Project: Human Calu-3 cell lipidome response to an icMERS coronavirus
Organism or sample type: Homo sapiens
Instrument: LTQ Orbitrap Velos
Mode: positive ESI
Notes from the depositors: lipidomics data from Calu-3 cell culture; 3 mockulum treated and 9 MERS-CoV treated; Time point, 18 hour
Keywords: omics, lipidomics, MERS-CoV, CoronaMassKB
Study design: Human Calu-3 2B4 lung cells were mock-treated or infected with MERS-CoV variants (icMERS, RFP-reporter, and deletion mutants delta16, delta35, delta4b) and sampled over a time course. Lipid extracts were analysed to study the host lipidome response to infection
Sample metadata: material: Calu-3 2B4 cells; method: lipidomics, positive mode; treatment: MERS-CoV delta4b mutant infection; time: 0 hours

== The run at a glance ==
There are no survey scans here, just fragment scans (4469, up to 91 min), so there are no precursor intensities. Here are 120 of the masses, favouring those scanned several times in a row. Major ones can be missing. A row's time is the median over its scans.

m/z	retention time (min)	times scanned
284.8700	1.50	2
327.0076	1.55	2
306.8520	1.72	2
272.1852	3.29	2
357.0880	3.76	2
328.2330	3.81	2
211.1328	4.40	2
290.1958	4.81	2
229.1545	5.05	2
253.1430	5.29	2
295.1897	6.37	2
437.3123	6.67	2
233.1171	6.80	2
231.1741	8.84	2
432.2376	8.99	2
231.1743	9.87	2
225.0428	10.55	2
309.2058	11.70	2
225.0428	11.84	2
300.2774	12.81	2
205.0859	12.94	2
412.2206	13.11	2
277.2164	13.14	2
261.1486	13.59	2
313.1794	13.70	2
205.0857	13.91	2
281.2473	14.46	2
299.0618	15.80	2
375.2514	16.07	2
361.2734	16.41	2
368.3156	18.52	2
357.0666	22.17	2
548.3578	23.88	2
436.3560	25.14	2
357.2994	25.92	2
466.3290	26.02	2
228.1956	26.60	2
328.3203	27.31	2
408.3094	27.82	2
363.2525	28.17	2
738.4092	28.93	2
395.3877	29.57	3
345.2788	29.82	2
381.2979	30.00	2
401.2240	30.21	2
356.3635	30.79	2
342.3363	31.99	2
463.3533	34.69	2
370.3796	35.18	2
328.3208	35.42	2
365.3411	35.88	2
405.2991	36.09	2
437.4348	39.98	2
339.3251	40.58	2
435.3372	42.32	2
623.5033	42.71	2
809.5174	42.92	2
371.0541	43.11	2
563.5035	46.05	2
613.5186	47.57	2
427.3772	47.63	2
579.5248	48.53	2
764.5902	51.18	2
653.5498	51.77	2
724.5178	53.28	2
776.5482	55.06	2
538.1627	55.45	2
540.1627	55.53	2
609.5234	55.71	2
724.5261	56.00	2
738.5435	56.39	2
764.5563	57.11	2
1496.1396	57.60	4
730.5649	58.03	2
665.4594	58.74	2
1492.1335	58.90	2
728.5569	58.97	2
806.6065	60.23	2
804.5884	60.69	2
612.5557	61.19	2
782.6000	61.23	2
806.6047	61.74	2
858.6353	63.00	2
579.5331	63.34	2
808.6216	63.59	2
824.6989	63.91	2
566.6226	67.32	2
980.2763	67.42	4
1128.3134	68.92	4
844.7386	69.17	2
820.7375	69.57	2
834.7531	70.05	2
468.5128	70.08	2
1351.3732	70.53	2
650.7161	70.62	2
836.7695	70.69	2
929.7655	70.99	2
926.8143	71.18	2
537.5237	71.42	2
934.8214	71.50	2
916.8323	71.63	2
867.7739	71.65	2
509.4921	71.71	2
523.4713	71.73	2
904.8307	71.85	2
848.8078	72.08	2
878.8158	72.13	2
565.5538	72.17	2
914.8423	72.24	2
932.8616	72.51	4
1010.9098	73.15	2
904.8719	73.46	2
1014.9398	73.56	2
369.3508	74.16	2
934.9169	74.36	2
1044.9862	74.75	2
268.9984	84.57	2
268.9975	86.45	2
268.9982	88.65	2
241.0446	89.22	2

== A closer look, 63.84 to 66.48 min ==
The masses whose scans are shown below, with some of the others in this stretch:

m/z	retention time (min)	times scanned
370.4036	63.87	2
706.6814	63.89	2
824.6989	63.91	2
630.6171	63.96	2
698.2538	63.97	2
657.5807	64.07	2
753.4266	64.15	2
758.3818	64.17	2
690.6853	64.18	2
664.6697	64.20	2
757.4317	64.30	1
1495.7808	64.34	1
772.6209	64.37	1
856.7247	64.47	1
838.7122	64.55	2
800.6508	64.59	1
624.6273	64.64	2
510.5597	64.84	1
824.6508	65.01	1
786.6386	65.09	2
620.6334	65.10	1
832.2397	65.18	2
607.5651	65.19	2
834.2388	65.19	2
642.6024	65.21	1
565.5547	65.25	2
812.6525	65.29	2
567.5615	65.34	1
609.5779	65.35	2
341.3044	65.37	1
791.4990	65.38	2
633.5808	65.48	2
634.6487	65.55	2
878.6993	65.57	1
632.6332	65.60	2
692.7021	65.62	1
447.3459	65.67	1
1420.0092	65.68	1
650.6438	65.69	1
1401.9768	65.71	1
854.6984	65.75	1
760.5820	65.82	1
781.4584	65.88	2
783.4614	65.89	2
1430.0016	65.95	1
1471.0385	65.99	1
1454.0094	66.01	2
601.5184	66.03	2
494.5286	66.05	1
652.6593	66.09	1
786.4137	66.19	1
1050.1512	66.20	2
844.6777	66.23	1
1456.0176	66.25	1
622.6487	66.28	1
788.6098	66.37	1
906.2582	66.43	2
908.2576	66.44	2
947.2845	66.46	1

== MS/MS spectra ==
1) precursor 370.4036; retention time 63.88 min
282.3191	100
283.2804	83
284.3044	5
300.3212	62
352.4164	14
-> Composition C24H52NO+; not identified further. This scan alone may not settle the call. Much of the strong signal is not assigned to this ion.

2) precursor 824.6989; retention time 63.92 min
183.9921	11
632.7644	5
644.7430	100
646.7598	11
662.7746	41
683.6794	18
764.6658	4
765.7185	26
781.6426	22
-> Tentative composition C49H94NO8+. This scan alone may not settle the call. Much of the strong signal is not assigned to this ion.

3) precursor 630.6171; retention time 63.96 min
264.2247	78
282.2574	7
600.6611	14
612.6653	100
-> Composition C42H80NO2+; not identified further. This scan alone may not settle the call. Much of the strong signal is not assigned to this ion.

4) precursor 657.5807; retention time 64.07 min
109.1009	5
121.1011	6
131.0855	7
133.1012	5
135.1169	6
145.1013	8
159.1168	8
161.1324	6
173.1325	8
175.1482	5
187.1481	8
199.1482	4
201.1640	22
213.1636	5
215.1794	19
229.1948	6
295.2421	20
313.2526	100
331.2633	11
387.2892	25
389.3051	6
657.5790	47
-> Composition C43H77O4+; not identified further. Class: Glycerolipids.
Assigned peaks:
657.5790 precursor
389.3051 C25H41O3+
387.2892 C25H39O3+
331.2633 C22H35O2+
313.2526 C22H33O+
295.2421 C22H31+
229.1948 C17H25+
215.1794 C16H23+
213.1636 C16H21+
201.1640 C15H21+
199.1482 C15H19+
187.1481 C14H19+
175.1482 C13H19+
173.1325 C13H17+
161.1324 C12H17+
159.1168 C12H15+
145.1013 C11H13+
135.1169 C10H15+
133.1012 C10H13+
131.0855 C10H11+
121.1011 C9H13+
109.1009 C8H13+

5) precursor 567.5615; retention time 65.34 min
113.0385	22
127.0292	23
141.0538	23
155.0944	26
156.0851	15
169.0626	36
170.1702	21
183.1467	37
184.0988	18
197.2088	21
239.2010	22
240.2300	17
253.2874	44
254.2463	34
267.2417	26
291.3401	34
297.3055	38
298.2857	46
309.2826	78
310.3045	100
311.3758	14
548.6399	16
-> Low-mass fragments fit 113.0385 C9H5+. No confident formula. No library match.

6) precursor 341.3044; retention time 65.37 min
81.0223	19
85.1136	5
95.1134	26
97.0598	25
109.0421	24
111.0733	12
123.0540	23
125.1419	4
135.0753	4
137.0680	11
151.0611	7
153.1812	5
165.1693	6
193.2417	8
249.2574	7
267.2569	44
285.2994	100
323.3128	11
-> Composition C21H41O3+; not identified further. This scan alone may not settle the call. Much of the strong signal is not assigned to this ion.

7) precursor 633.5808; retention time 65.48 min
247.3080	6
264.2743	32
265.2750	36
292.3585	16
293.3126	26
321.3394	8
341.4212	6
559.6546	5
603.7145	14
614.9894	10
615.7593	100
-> Tentative composition C41H77O4+. This scan alone may not settle the call. Much of the strong signal is not assigned to this ion.

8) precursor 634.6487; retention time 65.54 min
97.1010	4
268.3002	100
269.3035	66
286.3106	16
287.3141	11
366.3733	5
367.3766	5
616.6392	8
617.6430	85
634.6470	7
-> Ion C42H84NO2+, likely [M+H]+ of C42H83NO2; structure open.

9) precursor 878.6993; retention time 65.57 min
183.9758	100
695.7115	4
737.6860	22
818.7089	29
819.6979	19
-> Tentative composition C52H97NO7P+. This scan alone may not settle the call.
Assigned peaks:
819.6979 C51H96O5P+

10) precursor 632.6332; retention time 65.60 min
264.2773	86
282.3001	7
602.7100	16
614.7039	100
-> Composition C42H82NO2+; not identified further. This scan alone may not settle the call. Much of the strong signal is not assigned to this ion.

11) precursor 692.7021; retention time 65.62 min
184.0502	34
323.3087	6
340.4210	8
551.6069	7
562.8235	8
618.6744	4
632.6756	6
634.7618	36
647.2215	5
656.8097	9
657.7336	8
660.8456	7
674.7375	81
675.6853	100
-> Reads as inorganic or metal-containing ion.

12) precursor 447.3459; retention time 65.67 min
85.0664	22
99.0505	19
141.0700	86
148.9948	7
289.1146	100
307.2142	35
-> Tentative composition C28H47O4+. This scan alone may not settle the call. Much of the strong signal is not assigned to this ion.

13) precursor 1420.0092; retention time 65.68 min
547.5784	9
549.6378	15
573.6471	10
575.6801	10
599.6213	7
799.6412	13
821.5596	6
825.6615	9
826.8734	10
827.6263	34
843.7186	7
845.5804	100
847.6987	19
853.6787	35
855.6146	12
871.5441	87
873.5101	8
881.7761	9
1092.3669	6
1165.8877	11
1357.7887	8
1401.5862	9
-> Tentative composition C77H146NO17P2+. The selected precursor is its M+1 isotope peak.

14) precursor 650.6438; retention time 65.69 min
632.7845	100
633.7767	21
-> Tentative composition C42H84NO3+. This scan alone may not settle the call.

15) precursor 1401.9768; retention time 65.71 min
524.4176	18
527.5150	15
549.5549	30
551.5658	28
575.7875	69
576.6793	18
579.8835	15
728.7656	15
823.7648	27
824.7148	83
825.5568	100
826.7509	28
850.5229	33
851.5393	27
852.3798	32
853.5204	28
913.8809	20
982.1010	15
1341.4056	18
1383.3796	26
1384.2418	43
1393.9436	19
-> Tentative composition C77H143O17P2+. This ion alone may not settle the call. Much of the strong signal is not assigned to this ion.

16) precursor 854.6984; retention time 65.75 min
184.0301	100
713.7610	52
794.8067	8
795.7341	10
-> Tentatively the lipid PC O-42:3 (C50H96NO7P, [M+H]+).

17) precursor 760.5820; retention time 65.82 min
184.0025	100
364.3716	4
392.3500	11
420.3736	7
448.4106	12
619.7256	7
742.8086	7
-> Tentative composition C42H83NO8P+. This scan alone may not settle the call.

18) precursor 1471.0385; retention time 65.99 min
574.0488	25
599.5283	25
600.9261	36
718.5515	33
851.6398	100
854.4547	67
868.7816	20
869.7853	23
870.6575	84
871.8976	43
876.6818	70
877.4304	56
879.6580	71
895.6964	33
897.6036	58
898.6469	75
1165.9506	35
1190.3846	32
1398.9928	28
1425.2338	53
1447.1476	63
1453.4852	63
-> Tentative composition C81H150NO17P2+. This scan alone may not settle the call. Much of the strong signal is not assigned to this ion.

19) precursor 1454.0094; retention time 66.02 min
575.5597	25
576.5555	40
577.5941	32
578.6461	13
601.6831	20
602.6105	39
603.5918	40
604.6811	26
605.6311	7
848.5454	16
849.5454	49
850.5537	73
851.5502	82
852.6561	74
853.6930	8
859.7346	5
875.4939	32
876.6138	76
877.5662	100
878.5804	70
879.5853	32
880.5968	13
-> Tentative composition C81H147O17P2+. This ion alone may not settle the call. Much of the strong signal is not assigned to this ion.

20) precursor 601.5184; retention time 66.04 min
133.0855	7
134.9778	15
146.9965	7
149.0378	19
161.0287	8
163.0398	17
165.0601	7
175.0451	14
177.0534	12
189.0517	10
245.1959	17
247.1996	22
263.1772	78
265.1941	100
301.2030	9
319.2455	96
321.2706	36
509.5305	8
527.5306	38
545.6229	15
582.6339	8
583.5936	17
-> Composition C39H69O4+; not identified further. This scan alone may not settle the call.

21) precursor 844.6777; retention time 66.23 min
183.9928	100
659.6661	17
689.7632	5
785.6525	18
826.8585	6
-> Tentative composition C48H95NO8P+. This scan alone may not settle the call.
Assigned peaks:
183.9928 C7H5O4P+•

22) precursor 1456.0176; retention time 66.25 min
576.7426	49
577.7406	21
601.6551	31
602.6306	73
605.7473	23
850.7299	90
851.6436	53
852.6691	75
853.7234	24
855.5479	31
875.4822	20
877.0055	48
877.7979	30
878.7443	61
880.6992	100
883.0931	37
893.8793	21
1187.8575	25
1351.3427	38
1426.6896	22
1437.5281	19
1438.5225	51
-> Tentative composition C81H149O17P2+. This ion alone may not settle the call. Much of the strong signal is not assigned to this ion.

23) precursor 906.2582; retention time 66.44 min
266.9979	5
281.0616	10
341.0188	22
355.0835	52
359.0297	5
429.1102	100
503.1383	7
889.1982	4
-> Reads as siloxane background ion. This scan alone may not settle the call.

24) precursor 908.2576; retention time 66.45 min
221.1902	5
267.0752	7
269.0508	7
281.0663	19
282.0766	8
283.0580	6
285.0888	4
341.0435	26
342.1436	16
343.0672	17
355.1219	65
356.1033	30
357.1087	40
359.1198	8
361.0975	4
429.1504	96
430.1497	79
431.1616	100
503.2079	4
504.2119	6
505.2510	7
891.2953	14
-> Reads as siloxane background ion. This scan alone may not settle the call.

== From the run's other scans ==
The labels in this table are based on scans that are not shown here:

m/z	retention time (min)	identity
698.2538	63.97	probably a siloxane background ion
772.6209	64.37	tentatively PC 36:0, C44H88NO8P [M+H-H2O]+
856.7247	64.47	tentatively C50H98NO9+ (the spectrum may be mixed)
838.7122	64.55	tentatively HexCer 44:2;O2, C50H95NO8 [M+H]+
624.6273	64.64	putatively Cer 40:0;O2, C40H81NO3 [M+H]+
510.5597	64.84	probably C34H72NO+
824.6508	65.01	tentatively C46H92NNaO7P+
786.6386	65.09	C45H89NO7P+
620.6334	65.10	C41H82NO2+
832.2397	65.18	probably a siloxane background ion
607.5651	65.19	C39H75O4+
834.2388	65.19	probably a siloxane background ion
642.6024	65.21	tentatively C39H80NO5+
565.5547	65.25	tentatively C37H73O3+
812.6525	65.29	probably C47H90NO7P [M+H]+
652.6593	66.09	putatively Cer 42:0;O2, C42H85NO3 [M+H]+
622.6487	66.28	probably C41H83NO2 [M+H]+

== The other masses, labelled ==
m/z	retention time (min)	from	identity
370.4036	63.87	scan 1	probably C24H52NO+ (the spectrum may be mixed)
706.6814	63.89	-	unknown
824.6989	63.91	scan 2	tentatively C49H94NO8+ (the spectrum may be mixed)
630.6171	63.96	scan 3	probably C42H80NO2+ (the spectrum may be mixed)
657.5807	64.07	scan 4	C43H77O4+
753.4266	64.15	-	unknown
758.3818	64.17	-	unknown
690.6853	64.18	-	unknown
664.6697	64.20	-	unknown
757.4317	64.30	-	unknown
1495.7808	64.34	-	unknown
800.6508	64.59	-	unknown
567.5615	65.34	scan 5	unknown
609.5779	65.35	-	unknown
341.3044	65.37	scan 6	probably C21H41O3+ (the spectrum may be mixed)
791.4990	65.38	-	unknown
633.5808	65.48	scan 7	tentatively C41H77O4+ (the spectrum may be mixed)
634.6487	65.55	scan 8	probably C42H83NO2 [M+H]+
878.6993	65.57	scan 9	tentatively C52H97NO7P+
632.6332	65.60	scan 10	probably C42H82NO2+ (the spectrum may be mixed)
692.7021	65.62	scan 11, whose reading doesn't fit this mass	unknown
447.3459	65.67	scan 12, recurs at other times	tentatively C28H47O4+ (the spectrum may be mixed) (perhaps background, or a peak's tail)
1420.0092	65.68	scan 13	perhaps an isotope peak of C77H146NO17P2+
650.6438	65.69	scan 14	tentatively C42H84NO3+
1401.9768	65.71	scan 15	tentatively C77H143O17P2+ (the spectrum may be mixed)
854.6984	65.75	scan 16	tentatively PC O-42:3, C50H96NO7P [M+H]+
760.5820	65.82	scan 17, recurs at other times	tentatively C42H83NO8P+ (perhaps background, or a peak's tail)
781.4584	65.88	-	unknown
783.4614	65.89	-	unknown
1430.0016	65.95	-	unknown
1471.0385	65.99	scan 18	tentatively C81H150NO17P2+ (the spectrum may be mixed)
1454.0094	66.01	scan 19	tentatively C81H147O17P2+ (the spectrum may be mixed)
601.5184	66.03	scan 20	probably C39H69O4+
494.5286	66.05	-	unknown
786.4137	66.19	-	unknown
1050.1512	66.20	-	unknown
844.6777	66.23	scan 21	tentatively C48H95NO8P+
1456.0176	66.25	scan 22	tentatively C81H149O17P2+ (the spectrum may be mixed)
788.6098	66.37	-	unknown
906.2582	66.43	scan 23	probably a siloxane background ion
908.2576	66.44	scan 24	probably a siloxane background ion
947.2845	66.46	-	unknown